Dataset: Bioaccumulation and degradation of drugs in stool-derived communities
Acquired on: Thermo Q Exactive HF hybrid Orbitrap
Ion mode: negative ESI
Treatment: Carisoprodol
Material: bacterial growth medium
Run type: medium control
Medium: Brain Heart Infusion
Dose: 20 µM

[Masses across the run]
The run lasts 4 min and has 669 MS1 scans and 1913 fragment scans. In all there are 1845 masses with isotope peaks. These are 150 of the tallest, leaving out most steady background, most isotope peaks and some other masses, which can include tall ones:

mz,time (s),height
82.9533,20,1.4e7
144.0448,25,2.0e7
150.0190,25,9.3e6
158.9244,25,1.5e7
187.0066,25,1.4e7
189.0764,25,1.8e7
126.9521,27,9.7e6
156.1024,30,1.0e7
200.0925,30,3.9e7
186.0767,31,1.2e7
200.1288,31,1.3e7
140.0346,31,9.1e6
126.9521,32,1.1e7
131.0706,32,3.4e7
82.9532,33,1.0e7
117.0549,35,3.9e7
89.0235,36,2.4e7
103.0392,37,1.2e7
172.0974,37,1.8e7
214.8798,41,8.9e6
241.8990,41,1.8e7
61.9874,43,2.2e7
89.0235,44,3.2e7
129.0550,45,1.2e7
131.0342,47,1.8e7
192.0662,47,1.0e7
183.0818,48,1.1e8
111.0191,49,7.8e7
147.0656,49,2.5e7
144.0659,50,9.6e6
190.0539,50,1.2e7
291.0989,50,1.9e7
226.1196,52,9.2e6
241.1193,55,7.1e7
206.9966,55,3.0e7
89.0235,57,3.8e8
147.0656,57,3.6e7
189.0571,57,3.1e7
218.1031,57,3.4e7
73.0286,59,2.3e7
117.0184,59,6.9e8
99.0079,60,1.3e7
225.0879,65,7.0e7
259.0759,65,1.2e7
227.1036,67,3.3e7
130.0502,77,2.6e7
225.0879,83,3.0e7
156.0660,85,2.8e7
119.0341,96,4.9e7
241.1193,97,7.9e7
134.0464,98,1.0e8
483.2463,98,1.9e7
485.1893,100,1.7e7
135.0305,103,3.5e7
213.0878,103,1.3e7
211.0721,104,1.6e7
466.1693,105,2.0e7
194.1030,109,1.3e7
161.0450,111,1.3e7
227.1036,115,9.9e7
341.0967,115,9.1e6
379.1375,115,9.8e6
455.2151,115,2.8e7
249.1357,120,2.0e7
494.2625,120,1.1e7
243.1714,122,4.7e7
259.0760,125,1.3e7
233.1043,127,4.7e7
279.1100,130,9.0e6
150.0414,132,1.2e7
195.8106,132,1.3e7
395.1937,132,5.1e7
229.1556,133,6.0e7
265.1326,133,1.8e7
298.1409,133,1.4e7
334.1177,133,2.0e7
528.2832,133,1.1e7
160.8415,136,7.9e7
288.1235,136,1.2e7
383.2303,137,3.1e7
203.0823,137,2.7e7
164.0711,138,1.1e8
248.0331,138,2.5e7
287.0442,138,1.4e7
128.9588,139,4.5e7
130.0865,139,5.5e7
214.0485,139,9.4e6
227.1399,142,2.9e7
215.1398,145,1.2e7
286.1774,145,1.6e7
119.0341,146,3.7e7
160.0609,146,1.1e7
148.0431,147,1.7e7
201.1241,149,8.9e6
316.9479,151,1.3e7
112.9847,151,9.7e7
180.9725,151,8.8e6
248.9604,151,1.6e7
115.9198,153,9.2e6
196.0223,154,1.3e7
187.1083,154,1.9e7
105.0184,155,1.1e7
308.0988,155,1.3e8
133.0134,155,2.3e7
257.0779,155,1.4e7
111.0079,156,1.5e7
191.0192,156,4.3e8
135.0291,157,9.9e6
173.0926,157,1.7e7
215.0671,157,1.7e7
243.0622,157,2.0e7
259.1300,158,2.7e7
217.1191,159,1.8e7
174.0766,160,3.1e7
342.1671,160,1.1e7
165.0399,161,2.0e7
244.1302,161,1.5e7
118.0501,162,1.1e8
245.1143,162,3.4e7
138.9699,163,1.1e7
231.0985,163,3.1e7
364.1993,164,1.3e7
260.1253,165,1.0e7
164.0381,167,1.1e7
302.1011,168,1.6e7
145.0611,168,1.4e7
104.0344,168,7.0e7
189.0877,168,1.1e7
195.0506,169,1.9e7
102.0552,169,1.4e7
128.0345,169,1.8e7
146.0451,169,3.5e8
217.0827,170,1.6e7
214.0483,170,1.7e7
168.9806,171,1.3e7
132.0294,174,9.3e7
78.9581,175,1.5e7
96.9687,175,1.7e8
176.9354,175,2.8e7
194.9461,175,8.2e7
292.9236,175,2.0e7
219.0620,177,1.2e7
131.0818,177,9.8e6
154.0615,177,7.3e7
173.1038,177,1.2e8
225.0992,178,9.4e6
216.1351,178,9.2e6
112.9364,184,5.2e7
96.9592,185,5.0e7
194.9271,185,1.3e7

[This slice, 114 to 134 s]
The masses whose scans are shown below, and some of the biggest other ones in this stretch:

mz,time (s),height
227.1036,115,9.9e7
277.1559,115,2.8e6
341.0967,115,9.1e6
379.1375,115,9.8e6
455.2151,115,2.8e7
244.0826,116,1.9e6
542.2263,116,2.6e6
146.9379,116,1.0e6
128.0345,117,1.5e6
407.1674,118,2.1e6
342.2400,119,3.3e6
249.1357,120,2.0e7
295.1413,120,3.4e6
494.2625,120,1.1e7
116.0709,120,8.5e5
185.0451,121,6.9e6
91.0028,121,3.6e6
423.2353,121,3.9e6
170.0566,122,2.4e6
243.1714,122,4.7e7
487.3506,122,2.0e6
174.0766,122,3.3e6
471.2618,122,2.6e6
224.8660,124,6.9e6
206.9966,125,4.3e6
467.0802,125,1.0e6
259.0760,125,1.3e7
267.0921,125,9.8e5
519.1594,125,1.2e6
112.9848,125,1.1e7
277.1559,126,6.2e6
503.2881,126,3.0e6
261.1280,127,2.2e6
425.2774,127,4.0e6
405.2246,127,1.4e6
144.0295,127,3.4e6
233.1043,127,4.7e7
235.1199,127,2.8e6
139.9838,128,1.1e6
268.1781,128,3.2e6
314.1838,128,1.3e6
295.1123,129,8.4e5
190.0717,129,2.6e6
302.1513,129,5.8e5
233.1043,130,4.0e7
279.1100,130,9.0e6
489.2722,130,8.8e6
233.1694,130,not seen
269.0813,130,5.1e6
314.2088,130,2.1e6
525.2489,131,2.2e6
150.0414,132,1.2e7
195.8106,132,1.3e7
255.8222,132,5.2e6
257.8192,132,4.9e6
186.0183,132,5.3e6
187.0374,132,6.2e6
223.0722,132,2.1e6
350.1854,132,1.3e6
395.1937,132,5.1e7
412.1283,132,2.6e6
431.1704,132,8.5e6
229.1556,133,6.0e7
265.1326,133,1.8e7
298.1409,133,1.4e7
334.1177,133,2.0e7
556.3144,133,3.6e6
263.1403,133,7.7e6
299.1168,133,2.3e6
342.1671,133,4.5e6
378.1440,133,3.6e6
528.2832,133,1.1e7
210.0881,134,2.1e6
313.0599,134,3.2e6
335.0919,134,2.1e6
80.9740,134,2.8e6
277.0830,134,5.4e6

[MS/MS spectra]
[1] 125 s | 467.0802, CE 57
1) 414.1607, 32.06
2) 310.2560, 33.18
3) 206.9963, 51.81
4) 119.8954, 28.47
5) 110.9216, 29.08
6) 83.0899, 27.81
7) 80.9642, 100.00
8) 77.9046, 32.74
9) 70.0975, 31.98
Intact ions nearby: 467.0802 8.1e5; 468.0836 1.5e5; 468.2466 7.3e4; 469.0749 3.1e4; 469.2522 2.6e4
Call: Reads as inorganic or metal-containing ion. This scan alone may not settle the call.

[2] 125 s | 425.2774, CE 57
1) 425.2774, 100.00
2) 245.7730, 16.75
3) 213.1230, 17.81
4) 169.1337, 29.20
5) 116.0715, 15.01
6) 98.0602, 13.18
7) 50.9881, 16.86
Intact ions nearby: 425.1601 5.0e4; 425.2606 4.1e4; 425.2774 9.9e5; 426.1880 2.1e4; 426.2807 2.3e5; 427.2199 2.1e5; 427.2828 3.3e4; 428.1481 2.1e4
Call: Ion C21H37N4O5-, likely [M-H]- of C21H38N4O5; structure open.
Chance of each structure for C21H38N4O5 [M-H]-:
- CC(C)CC(NC(=O)C(N)C(C)C)C(=O)N1CCCC1C(=O)NC(C(=O)O)C(C)C (0.11)
- CCC(C)C(NC(=O)C(N)C(C)C)C(=O)N1CCCC1C(=O)NC(C(=O)O)C(C)C (in silico) (0.05)
- CC(C)CC(N)C(=O)NC(C(=O)N1CCCC1C(=O)NC(C(=O)O)C(C)C)C(C)C (in silico) (0.04)
- CCC(C)C(N)C(=O)NC(C(=O)N1CCCC1C(=O)NC(C(=O)O)C(C)C)C(C)C (in silico) (0.03)
- none of these (0.77)
Fragment ions:
- 425.2774 = C21H37N4O5- (precursor)
- 213.1230 = C10H17N2O3-
- 169.1337 = C9H17N2O-
- 116.0715 = C5H10NO2-
- 98.0602 = C5H8NO-

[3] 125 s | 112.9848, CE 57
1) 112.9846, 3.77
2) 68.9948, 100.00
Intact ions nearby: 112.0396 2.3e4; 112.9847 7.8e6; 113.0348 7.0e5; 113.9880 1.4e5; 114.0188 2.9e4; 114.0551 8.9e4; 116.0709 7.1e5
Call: Likely Trifluoroacetic acid, O=C(O)C(F)(F)F (C2HF3O2, [M-H]-). This scan alone may not settle the call.
Chance of each structure for C2HF3O2 [M-H]-:
- Trifluoroacetic acid, O=C(O)C(F)(F)F (0.77)
- none of these (0.23)
Fragment ions:
- 112.9846 = C2F3O2- (precursor)
- 68.9948 = CF3- (CO2 lost)

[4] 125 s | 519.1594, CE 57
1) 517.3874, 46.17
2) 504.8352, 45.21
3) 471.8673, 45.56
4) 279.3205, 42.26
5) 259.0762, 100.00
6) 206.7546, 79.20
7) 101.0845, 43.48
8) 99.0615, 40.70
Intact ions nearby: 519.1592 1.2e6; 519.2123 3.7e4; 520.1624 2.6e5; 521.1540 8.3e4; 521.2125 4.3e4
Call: Composition C20H31N4O8S2-; not identified further. This ion alone may not settle the call. Much of the strong signal is not assigned to this ion.

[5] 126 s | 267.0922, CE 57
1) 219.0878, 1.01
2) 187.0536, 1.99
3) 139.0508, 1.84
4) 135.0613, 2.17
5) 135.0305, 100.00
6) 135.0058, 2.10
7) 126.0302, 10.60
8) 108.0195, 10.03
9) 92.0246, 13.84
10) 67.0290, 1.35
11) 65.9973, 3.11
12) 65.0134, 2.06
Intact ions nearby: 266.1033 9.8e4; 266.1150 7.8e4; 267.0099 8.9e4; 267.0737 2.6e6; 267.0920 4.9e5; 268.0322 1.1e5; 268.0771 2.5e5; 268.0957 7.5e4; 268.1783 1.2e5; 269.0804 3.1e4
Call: Ion formula probably C11H15N4O2S-. The spectrum may be mixed.
Chance of each structure for C11H16N4O2S [M-H]-:
- CSCCC1NC(=O)C(Cc2cnc[nH]2)NC1=O (in silico) (0.14)
- none of these (0.86)
Fragment ions:
- 135.0305 = C5H3N4O- (C6H12OS lost)
- 126.0302 = C4H4N3O2- (C7H11NS lost)
- 108.0195 = C4H2N3O- (C7H13NOS lost)
- 92.0246 = C4H2N3- (C7H13NO2S lost)

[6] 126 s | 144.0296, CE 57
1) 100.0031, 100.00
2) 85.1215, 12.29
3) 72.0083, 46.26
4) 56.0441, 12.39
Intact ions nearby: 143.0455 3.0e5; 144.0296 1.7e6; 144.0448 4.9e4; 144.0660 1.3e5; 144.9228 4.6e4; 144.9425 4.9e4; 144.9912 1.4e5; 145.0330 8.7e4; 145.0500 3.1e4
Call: Ion C5H6NO4-, likely [M-H]- of C5H7NO4; structure open.
Fragment ions:
- 100.0031 = C3H2NO3- (C2H4O lost)
- 72.0083 = C2H2NO2- (C3H4O2 lost)

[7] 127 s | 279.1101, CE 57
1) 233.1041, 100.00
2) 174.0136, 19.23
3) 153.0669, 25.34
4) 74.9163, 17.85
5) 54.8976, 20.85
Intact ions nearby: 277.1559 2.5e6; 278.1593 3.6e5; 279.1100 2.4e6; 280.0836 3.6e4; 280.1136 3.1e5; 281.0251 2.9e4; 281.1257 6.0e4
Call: Composition C12H15N4O4-; not identified further. This scan alone may not settle the call.
Fragment ions:
- 233.1041 = C11H13N4O2- (CH2O2 lost)
- 153.0669 = C7H9N2O2- (C5H6N2O2 lost)

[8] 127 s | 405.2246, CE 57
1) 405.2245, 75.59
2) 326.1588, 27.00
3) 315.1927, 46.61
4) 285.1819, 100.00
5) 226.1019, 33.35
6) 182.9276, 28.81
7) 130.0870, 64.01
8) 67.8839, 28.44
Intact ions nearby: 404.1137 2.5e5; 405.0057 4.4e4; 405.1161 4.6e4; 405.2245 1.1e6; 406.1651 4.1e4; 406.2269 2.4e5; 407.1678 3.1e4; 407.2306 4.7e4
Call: Ion C18H33N2O8-, likely [M-H]- of C18H34N2O8; structure open. This scan alone may not settle the call.
Fragment ions:
- 405.2245 = C18H33N2O8- (precursor)
- 326.1588 = C16H24NO6-
- 315.1927 = C15H27N2O5- (C3H6O3 lost)
- 285.1819 = C14H25N2O4- (C4H8O4 lost)
- 130.0870 = C6H12NO2-

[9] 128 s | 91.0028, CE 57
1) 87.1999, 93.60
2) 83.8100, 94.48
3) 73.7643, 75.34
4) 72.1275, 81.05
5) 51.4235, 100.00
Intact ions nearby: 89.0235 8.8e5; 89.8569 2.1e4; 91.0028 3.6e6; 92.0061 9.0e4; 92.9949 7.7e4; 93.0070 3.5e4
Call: Reads as inorganic or metal-containing ion. This scan alone may not settle the call.

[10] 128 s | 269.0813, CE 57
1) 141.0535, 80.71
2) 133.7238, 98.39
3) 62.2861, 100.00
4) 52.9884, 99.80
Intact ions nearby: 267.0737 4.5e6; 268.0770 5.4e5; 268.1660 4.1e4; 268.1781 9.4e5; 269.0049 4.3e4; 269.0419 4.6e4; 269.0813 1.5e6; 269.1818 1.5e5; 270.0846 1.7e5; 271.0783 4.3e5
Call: Elutes with scan 7, and together they fit one molecule, C11H14N4O2, as [M+HCOO]- there and [M+Cl]- here. The ion is then C11H14ClN4O2-.

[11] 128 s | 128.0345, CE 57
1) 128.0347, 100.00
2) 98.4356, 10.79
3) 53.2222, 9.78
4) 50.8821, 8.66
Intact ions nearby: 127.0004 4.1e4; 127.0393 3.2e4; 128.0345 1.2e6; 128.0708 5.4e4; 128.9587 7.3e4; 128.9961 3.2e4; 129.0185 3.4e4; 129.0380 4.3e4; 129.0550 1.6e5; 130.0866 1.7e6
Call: Ion formula probably C5H6NO3-. This scan alone may not settle the call.

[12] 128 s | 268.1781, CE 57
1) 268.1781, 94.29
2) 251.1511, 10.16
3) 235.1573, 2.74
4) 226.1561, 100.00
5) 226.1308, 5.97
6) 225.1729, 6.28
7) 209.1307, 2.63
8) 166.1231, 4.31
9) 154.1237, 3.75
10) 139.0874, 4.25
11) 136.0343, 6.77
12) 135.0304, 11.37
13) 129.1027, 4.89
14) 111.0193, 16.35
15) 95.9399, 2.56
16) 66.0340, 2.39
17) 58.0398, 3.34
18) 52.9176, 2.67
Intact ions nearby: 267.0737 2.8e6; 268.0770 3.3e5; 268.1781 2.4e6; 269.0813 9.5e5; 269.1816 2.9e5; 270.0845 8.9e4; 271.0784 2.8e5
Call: Ion C12H22N5O2-, likely [M-H]- of C12H23N5O2; structure open.
Chance of each structure for C12H23N5O2 [M-H]-:
- cyclo(L-Leu-Arg), CC(C)CC1NC(=O)C(CCCNC(=N)N)NC1=O (0.31)
- CCC(C)C1NC(=O)C(CCCNC(=N)N)NC1=O (in silico) (0.04)
- none of these (0.65)
Fragment ions:
- 268.1781 = C12H22N5O2- (precursor)
- 251.1511 = C12H19N4O2- (NH3 lost)
- 226.1561 = C11H20N3O2- (CH2N2 lost)
- 226.1308 = C9H16N5O2- (C3H6 lost)
- 166.1231 = C10H16NO- (C2H6N4O lost)
- 139.0874 = C7H11N2O- (C5H11N3O lost)
- 135.0304 = C5H3N4O-
- 129.1027 = C6H13N2O- (C6H9N3O lost)
- 111.0193 = C4H3N2O2- (C8H19N3 lost)

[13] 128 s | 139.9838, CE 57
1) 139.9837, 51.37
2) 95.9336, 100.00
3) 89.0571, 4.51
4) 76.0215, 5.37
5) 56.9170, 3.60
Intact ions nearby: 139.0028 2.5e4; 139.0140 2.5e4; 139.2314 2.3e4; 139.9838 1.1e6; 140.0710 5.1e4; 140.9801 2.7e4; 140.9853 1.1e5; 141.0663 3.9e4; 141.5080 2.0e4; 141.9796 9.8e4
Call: Ion formula probably C2H6NO2S2-.
Chance of each structure for C2H7NO2S2 [M-H]-:
- Thiotaurine, NCCS(=O)(O)=S (0.48)
- none of these (0.52)
Fragment ions:
- 139.9837 = C2H6NO2S2- (precursor)
- 76.0215 = C2H6NS- (O2S lost)

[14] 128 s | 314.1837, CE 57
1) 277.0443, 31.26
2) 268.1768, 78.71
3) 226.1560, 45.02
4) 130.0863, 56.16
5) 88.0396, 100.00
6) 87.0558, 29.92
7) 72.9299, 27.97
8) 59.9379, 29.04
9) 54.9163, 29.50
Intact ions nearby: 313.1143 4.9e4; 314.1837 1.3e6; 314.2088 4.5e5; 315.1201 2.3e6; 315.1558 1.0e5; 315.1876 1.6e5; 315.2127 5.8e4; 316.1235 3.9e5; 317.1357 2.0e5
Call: Elutes with scan 12, and the two masses fit one molecule, C12H23N5O2, as [M-H]- there and [M+HCOO]- here. That would make the ion C13H24N5O4-.
Fragment ions:
- 268.1768 = C12H22N5O2- (CH2O2 lost)
- 226.1560 = C11H20N3O2- (C2H4N2O2 lost)
- 130.0863 = C6H12NO2- (C7H12N4O2 lost)
- 88.0396 = C3H6NO2-
- 87.0558 = C3H7N2O-

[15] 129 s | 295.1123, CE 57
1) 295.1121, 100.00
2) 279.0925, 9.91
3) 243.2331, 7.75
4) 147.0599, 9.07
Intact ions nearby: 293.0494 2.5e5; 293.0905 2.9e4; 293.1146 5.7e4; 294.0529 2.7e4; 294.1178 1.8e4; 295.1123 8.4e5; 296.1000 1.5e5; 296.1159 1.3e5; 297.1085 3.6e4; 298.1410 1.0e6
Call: Ion formula probably C14H19N2O3S-.
Chance of each structure for C14H20N2O3S [M-H]-:
- glycyclamide, Cc1ccc(S(=O)(=O)NC(=O)NC2CCCCC2)cc1 (0.11)
- none of these (0.89)
Fragment ions:
- 295.1121 = C14H19N2O3S- (precursor)
- 147.0599 = C5H11N2OS- (C9H8O2 lost)

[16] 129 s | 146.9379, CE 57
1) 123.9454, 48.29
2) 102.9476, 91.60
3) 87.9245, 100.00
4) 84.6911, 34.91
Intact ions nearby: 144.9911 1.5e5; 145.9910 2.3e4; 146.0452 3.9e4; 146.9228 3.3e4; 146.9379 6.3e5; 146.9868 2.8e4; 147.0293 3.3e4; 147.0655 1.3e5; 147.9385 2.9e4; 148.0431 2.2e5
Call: Likely iron adduct ion: FeC2H3O4-.

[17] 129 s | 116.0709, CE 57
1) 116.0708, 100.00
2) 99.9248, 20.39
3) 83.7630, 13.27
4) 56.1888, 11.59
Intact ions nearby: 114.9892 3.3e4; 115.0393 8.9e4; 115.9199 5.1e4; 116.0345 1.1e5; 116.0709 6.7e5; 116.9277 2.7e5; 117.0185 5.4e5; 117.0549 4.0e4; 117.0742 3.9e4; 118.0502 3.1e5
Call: Composition C5H10NO2-; not identified further. This scan alone may not settle the call.

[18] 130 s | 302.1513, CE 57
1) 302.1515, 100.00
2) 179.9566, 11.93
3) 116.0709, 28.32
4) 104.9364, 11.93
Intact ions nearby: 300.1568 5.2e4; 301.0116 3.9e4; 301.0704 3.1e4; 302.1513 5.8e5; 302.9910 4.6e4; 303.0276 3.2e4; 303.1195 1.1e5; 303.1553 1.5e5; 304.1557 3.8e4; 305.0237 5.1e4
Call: Ion formula probably C16H20N3O3-. This scan alone may not settle the call.
Chance of each structure for C16H21N3O3 [M-H]-:
- tryptophylvaline, CC(C)C(NC(=O)C(N)Cc1c[nH]c2ccccc12)C(=O)O (0.27)
- none of these (0.73)
Fragment ions:
- 302.1515 = C16H20N3O3- (precursor)
- 116.0709 = C5H10NO2- (C11H10N2O lost)

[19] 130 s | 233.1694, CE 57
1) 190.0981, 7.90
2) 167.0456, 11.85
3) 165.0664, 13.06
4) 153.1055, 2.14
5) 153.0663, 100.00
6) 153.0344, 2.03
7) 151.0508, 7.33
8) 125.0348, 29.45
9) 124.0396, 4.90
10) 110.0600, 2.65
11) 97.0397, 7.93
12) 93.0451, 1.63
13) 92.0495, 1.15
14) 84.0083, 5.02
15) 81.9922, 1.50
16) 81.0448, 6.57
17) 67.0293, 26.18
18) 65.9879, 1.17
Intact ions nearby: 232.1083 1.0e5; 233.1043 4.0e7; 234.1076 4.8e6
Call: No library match. Formula: undetermined. The spectrum may be mixed.

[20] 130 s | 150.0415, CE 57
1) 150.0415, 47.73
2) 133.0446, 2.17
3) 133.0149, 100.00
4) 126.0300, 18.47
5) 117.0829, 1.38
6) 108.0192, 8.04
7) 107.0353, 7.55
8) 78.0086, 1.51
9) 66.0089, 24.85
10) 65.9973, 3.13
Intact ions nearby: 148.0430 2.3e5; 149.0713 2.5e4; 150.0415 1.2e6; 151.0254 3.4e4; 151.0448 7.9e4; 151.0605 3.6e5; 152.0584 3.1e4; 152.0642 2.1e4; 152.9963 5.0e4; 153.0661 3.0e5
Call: guanine, C5H5N5O, [M-H]-, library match (level 2). SMILES N=c1nc(O)c2nc[nH]c2[nH]1.
Fragment ions:
- 150.0415 = C5H4N5O- (precursor)
- 108.0192 = C4H2N3O- (CH2N2 lost)
- 107.0353 = C4H3N4- (HNCO lost)
- 78.0086 = C3N3- (C2H4N2O lost)

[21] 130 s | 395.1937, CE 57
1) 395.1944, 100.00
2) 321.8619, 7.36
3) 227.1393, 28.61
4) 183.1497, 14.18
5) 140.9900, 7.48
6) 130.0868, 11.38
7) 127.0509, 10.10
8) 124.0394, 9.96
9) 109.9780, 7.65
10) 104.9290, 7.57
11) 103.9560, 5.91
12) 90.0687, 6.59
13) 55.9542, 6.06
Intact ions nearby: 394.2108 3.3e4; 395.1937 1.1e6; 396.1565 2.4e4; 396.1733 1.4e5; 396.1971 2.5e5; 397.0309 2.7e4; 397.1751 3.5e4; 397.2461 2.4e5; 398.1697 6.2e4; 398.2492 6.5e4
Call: Ion C18H27N4O6-, likely [M-H]- of C18H28N4O6; structure open.
Chance of each structure for C18H28N4O6 [M-H]-:
- CCC(C)C(NC(=O)C1CCCN1C(=O)CNC(=O)C1CCC(=O)N1)C(=O)O (in silico) (0.10)
- CC(C)CC(NC(=O)C1CCCN1C(=O)CNC(=O)C1CCC(=O)N1)C(=O)O (in silico) (0.07)
- none of these (0.83)
Fragment ions:
- 395.1944 = C18H27N4O6- (precursor)
- 227.1393 = C11H19N2O3- (C7H8N2O3 lost)
- 183.1497 = C10H19N2O-
- 130.0868 = C6H12NO2-
- 127.0509 = C5H7N2O2-
- 124.0394 = C6H6NO2-

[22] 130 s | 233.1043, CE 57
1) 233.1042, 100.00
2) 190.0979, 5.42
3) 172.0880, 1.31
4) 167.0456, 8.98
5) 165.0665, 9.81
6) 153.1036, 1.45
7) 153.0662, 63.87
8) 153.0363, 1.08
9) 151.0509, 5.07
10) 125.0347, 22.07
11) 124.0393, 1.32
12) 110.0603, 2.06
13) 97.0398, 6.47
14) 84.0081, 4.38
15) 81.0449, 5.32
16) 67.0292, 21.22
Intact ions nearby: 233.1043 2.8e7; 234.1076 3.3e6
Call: Comes out with scan 7, and together they fit one molecule, C11H14N4O2, as [M+HCOO]- there and [M-H]- here. C11H14N4O2, seen as [M-H]-. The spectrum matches Cyclo(his-pro), C1(Cc2cnc[nH]2)NC(=O)C2CCCN2C1=O (MSI level 2).
Fragment ions:
- 233.1042 = C11H13N4O2- (precursor)
- 190.0979 = C10H12N3O- (HNCO lost)
- 165.0665 = C8H9N2O2- (*CC1NC(=O)C2CCCN2C1=O)
- 153.0662 = C7H9N2O2- (*C1NC(=O)C2CCCN2C1=O)
- 151.0509 = C7H7N2O2- (*C1NC(=O)C2CCCN2C1=O)
- 125.0347 = C5H5N2O2- (C6H8N2 lost)
- 97.0398 = C4H5N2O- (C7H8N2O lost)
- 84.0081 = C3H2NO2- (C8H11N3 lost)
- 81.0449 = C4H5N2- (*Cc1cnc[nH]1)
- 67.0292 = C3H3N2- (C8H10N2O2 lost)

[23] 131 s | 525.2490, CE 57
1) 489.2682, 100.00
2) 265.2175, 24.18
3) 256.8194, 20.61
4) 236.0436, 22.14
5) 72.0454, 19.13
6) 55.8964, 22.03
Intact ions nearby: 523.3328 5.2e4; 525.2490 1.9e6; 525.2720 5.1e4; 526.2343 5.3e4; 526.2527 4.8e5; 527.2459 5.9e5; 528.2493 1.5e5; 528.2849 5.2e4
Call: Ion C25H38ClN4O6-, likely [M+Cl]- of C25H38N4O6; structure open. This ion alone may not settle the call.
Fragment ions:
- 489.2682 = C25H37N4O6- (HCl lost)
- 265.2175 = C17H29O2-
- 72.0454 = C3H6NO-

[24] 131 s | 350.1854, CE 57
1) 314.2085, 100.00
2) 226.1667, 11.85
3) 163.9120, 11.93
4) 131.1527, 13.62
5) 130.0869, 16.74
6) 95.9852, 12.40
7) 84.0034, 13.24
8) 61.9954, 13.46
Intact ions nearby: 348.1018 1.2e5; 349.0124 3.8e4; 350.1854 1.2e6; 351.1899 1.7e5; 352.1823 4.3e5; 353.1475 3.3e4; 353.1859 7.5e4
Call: Ion C15H29ClN3O4-, likely [M+Cl]- of C15H29N3O4; structure open. This scan alone may not settle the call.
Chance of each structure for C15H29N3O4 [M+Cl]-:
- Leu-Leu-Ala, CC(C)CC(N)C(=O)NC(CC(C)C)C(=O)NC(C)C(=O)O (0.08)
- Ile-Ile-Ala, CCC(C)C(N)C(=O)NC(C(=O)NC(C)C(=O)O)C(C)CC (0.06)
- Leu-Ile-Ala, CCC(C)C(NC(=O)C(N)CC(C)C)C(=O)NC(C)C(=O)O (0.04)
- Ile-Leu-Ala, CCC(C)C(N)C(=O)NC(CC(C)C)C(=O)NC(C)C(=O)O (0.03)
- Ile-Ala-Leu, CCC(C)C(N)C(=O)NC(C)C(=O)NC(CC(C)C)C(=O)O (0.03)
- none of these (0.76)
Fragment ions:
- 314.2085 = C15H28N3O4- (HCl lost)
- 130.0869 = C6H12NO2-
- 95.9852 = CH3ClNO2-

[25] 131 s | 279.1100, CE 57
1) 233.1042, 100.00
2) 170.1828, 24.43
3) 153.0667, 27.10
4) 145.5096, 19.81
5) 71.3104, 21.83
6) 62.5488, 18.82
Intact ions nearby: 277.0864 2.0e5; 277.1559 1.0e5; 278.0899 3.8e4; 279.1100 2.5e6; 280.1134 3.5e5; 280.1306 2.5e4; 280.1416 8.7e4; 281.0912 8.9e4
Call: Comes out with scan 22, and the two masses fit one molecule, C11H14N4O2, as [M-H]- there and [M+HCOO]- here. That would make the ion C12H15N4O4-.
Fragment ions:
- 233.1042 = C11H13N4O2- (CH2O2 lost)
- 153.0667 = C7H9N2O2- (C5H6N2O2 lost)

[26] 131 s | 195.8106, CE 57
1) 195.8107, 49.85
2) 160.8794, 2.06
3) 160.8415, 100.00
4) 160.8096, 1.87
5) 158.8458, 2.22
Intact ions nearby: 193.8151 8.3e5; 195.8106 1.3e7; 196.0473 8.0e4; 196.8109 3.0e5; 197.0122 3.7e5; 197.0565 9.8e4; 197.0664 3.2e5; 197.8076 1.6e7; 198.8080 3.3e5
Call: Reads as inorganic or metal-containing ion. This scan alone may not settle the call.

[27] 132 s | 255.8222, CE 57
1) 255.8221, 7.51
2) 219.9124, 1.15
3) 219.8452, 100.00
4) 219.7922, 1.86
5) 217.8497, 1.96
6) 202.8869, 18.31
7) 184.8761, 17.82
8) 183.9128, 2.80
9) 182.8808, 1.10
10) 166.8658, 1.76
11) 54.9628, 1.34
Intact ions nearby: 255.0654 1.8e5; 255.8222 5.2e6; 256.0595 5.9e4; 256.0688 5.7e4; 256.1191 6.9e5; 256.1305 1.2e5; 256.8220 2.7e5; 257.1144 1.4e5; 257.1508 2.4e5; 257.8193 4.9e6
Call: Reads as inorganic or metal-containing ion.

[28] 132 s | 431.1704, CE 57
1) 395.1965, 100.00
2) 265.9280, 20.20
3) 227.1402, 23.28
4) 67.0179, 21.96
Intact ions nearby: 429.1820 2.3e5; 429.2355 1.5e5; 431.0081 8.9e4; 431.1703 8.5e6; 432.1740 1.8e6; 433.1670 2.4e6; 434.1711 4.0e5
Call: Appears at about the same time as scan 21, and together they fit one molecule, C18H28N4O6, as [M-H]- there and [M+Cl]- here. That would make the ion C18H28ClN4O6-.

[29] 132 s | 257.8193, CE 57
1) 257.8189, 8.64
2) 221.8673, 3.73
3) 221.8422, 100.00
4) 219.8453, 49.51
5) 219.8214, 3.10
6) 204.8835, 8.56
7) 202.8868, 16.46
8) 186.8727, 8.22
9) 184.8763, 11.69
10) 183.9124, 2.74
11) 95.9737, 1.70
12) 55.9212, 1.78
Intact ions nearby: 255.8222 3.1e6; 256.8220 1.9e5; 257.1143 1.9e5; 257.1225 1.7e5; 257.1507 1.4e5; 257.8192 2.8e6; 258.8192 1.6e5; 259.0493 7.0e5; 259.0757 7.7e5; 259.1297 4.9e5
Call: Reads as inorganic or metal-containing ion.

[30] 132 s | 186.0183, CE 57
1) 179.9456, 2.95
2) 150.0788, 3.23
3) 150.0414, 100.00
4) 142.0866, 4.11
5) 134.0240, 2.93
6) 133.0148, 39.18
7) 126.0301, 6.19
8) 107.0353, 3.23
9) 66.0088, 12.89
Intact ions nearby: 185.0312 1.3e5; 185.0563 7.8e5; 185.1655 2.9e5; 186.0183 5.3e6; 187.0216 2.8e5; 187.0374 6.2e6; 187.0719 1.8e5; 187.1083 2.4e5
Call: Comes out with scan 20, and the two masses fit one molecule, C5H5N5O, as [M-H]- there and [M+Cl]- here. Likely guanine, Nc1nc(O)c2[nH]cnc2n1 (C5H5N5O, [M+Cl]-).
Chance of each structure for C5H5N5O [M+Cl]-:
- guanine, Nc1nc(O)c2[nH]cnc2n1 (0.86)
- none of these (0.14)
Fragment ions:
- 150.0414 = C5H4N5O- (HCl lost)

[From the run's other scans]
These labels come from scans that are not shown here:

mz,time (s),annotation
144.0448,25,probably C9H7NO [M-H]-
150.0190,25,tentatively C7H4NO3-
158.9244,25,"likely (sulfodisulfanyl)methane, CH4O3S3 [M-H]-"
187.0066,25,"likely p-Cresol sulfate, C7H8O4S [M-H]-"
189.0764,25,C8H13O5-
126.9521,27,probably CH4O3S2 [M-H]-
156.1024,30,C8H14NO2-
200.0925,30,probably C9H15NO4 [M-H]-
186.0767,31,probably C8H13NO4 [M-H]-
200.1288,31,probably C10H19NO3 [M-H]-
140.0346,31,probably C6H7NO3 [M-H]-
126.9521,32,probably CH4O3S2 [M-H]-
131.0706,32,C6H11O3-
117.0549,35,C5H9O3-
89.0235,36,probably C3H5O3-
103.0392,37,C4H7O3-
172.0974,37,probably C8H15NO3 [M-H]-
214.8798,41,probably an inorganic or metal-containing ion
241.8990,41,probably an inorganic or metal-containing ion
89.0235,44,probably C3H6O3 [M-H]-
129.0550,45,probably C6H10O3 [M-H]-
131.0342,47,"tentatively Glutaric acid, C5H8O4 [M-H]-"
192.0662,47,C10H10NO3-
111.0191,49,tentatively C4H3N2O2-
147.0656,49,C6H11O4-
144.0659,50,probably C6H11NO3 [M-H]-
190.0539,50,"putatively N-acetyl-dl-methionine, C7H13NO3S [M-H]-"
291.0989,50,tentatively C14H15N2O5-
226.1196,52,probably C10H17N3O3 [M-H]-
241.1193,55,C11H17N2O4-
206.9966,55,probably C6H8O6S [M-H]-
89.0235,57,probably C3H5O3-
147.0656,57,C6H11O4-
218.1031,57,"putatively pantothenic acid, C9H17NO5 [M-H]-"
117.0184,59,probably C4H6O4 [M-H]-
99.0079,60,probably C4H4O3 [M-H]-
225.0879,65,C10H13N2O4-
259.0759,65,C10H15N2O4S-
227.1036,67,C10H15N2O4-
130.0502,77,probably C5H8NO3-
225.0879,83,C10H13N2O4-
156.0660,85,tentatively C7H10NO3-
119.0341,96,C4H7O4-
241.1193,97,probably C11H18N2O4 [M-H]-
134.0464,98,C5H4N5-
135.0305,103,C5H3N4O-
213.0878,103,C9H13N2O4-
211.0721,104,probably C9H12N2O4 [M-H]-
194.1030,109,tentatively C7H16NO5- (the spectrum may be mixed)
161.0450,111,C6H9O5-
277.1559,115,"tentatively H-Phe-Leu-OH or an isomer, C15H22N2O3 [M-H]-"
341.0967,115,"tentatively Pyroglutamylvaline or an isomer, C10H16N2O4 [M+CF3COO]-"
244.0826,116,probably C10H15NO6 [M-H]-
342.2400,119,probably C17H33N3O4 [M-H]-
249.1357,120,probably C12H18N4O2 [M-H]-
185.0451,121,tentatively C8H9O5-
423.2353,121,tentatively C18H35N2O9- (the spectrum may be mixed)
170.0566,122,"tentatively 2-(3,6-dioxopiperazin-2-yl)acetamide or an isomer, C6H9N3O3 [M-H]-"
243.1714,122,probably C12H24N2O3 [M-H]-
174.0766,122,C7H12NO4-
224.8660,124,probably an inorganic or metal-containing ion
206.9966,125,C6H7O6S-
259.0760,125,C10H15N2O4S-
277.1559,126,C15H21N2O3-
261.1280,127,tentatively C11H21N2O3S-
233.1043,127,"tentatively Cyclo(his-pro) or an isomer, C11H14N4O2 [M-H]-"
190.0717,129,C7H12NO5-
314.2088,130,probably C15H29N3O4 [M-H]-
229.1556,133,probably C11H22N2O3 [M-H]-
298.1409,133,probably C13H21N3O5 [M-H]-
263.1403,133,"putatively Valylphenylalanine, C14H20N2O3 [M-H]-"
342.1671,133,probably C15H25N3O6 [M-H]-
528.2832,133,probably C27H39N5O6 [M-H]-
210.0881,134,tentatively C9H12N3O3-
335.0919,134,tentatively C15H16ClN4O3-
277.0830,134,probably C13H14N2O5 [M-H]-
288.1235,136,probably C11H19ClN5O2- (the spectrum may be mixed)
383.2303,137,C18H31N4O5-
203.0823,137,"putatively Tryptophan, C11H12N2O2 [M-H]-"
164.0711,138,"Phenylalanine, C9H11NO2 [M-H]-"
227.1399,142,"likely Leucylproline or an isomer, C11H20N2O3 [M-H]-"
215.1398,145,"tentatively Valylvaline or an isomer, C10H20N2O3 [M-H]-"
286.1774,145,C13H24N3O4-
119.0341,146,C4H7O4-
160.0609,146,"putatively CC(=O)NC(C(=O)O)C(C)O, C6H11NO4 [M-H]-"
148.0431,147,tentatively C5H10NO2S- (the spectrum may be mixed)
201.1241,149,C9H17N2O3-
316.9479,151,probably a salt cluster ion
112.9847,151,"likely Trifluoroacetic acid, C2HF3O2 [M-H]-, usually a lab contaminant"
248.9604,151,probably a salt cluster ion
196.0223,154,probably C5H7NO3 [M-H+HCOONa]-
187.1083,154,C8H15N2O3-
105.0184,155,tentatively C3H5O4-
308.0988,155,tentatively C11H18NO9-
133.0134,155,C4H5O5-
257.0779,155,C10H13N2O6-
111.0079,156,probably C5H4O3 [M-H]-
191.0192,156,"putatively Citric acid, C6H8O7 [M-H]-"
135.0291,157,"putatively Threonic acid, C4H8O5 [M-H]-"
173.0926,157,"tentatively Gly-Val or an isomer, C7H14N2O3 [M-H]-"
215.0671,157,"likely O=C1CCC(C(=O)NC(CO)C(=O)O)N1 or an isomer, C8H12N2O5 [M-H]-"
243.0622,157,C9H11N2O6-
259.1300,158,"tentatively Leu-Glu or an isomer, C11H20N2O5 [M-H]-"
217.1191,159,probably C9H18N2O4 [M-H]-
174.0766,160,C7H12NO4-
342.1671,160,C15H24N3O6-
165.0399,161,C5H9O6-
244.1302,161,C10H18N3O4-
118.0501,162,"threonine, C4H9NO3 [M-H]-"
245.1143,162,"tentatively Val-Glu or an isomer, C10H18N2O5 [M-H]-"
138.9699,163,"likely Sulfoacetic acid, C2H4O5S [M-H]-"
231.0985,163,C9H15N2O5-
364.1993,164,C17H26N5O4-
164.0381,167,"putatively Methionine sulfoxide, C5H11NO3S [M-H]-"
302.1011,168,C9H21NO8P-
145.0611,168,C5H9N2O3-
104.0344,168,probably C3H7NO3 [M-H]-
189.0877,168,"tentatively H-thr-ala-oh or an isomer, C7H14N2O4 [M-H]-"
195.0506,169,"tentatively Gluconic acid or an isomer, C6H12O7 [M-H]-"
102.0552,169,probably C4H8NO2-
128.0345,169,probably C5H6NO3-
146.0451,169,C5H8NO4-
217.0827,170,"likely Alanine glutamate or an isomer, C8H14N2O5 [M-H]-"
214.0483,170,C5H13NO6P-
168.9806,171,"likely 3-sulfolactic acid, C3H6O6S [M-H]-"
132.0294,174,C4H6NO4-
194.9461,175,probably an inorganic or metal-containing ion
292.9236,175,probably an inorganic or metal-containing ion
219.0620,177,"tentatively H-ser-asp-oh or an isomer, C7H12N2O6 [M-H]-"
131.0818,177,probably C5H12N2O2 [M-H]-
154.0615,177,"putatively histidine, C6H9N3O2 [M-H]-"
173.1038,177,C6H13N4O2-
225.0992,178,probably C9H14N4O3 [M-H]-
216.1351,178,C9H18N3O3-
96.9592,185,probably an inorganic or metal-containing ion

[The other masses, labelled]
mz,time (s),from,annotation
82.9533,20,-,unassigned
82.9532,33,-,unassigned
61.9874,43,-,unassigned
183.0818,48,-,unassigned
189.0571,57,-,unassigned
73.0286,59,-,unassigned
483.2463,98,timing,probably [2M-H]- of the molecule that gives 241.1193 (C11H18N2O4)
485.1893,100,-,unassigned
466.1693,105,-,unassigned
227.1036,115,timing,probably [M-H]- of the molecule that gives 341.0967 (tentatively Pyroglutamylvaline or an isomer)
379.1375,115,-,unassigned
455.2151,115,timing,probably [2M-H]- of the molecule that gives 341.0967 (tentatively Pyroglutamylvaline or an isomer)
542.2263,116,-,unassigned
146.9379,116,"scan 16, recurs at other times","probably an iron adduct ion (perhaps background, or a peak's tail)"
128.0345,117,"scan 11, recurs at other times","tentatively C5H6NO3- (perhaps background, or a peak's tail)"
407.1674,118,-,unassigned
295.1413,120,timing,probably [M+HCOO]- of the molecule that gives 249.1357 (C12H18N4O2)
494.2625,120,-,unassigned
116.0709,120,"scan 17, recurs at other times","probably C5H10NO2- (perhaps background, or a peak's tail)"
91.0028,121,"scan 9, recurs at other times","probably an inorganic or metal-containing ion (perhaps background, or a peak's tail)"
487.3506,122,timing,probably [2M-H]- of the molecule that gives 243.1714 (C12H24N2O3)
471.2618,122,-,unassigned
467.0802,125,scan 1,probably an inorganic or metal-containing ion
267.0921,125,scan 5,tentatively C11H15N4O2S- (the spectrum may be mixed)
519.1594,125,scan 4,probably C20H31N4O8S2- (the spectrum may be mixed)
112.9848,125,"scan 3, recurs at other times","likely Trifluoroacetic acid, C2HF3O2 [M-H]-, usually a lab contaminant (perhaps background, or a peak's tail)"
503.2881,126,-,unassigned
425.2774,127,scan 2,probably C21H38N4O5 [M-H]-
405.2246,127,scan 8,probably C18H34N2O8 [M-H]-
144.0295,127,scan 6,probably C5H7NO4 [M-H]-
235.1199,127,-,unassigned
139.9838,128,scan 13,tentatively C2H6NO2S2-
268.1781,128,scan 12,probably C12H23N5O2 [M-H]-
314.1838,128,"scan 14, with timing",probably [M+HCOO]- of the molecule that gives 268.1781 (C12H23N5O2)
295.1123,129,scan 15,tentatively C14H19N2O3S-
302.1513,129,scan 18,tentatively C16H20N3O3-
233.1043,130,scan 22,"putatively Cyclo(his-pro), C11H14N4O2 [M-H]-"
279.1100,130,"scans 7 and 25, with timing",probably [M+HCOO]- of the molecule that gives 233.1043 (putatively Cyclo(his-pro))
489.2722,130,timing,probably [M-H]- of the molecule that gives 525.2489 (C25H38N4O6)
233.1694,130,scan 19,unassigned
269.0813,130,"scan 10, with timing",probably [M+Cl]- of the molecule that gives 233.1043 (putatively Cyclo(his-pro))
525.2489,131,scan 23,probably C25H38N4O6 [M+Cl]-
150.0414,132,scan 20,"putatively guanine, C5H5N5O [M-H]-"
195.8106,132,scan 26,probably an inorganic or metal-containing ion
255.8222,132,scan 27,probably an inorganic or metal-containing ion
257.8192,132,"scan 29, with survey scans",probably an isotope peak of 255.8222
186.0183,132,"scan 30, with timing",probably [M+Cl]- of the molecule that gives 150.0414 (putatively guanine)
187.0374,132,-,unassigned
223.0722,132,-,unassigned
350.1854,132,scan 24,probably C15H29N3O4 [M+Cl]-
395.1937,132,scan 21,probably C18H28N4O6 [M-H]-
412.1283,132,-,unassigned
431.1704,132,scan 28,probably C18H28ClN4O6-
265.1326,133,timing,probably [M+Cl]- of the molecule that gives 229.1556 (C11H22N2O3)
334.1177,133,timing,probably [M+Cl]- of the molecule that gives 298.1409 (C13H21N3O5)
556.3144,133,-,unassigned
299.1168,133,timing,probably [M+Cl]- of the molecule that gives 263.1403 (putatively Valylphenylalanine)
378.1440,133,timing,probably [M+Cl]- of the molecule that gives 342.1671 (C15H25N3O6)
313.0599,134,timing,probably [M+Cl]- of the molecule that gives 277.0830 (C13H14N2O5)
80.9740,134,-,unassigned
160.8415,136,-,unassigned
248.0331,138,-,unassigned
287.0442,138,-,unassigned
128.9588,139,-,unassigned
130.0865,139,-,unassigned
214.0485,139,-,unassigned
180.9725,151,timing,"probably [M-H+HCOONa]- of the molecule that gives 112.9847 (likely Trifluoroacetic acid), usually a lab contaminant"
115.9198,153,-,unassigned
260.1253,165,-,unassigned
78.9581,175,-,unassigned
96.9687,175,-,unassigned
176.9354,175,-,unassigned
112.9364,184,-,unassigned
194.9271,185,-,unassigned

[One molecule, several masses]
- At 97 s, 2 masses probably come from one molecule, C11H18N2O4: 241.1193 [M-H]- and 483.2463 [2M-H]-.
- At 115 s, 3 masses probably come from one molecule, tentatively Pyroglutamylvaline or an isomer (C10H16N2O4): 341.0967 [M+CF3COO]-, 227.1036 [M-H]- and 455.2151 [2M-H]-.
- At 120 s, 2 masses probably come from one molecule, C12H18N4O2: 249.1357 [M-H]- and 295.1413 [M+HCOO]-.
- At 122 s, 2 masses probably come from one molecule, C12H24N2O3: 243.1714 [M-H]- and 487.3506 [2M-H]-.
- At 128 s, 2 masses probably come from one molecule, C12H23N5O2: 268.1781 [M-H]- and 314.1838 [M+HCOO]-.
- At 130 s, 3 masses probably come from one molecule, putatively Cyclo(his-pro) (C11H14N4O2): 233.1043 [M-H]-, 279.1100 [M+HCOO]- and 269.0813 [M+Cl]-.
- At 131 s, 2 masses probably come from one molecule, C25H38N4O6: 525.2489 [M+Cl]- and 489.2722 [M-H]-.
- At 132 s, 2 masses probably come from one molecule, putatively guanine (C5H5N5O): 150.0414 [M-H]- and 186.0183 [M+Cl]-.
- At 133 s, 2 masses probably come from one molecule, C11H22N2O3: 229.1556 [M-H]- and 265.1326 [M+Cl]-.
- At 133 s, 2 masses probably come from one molecule, C13H21N3O5: 298.1409 [M-H]- and 334.1177 [M+Cl]-.
- At 133 s, 2 masses probably come from one molecule, putatively Valylphenylalanine (C14H20N2O3): 263.1403 [M-H]- and 299.1168 [M+Cl]-.
- At 133 s, 2 masses probably come from one molecule, C15H25N3O6: 342.1671 [M-H]- and 378.1440 [M+Cl]-.
- At 134 s, 2 masses probably come from one molecule, C13H14N2O5: 277.0830 [M-H]- and 313.0599 [M+Cl]-.
- At 151 s, 2 masses probably come from one molecule, likely Trifluoroacetic acid (C2HF3O2), usually a lab contaminant: 112.9847 [M-H]- and 180.9725 [M-H+HCOONa]-.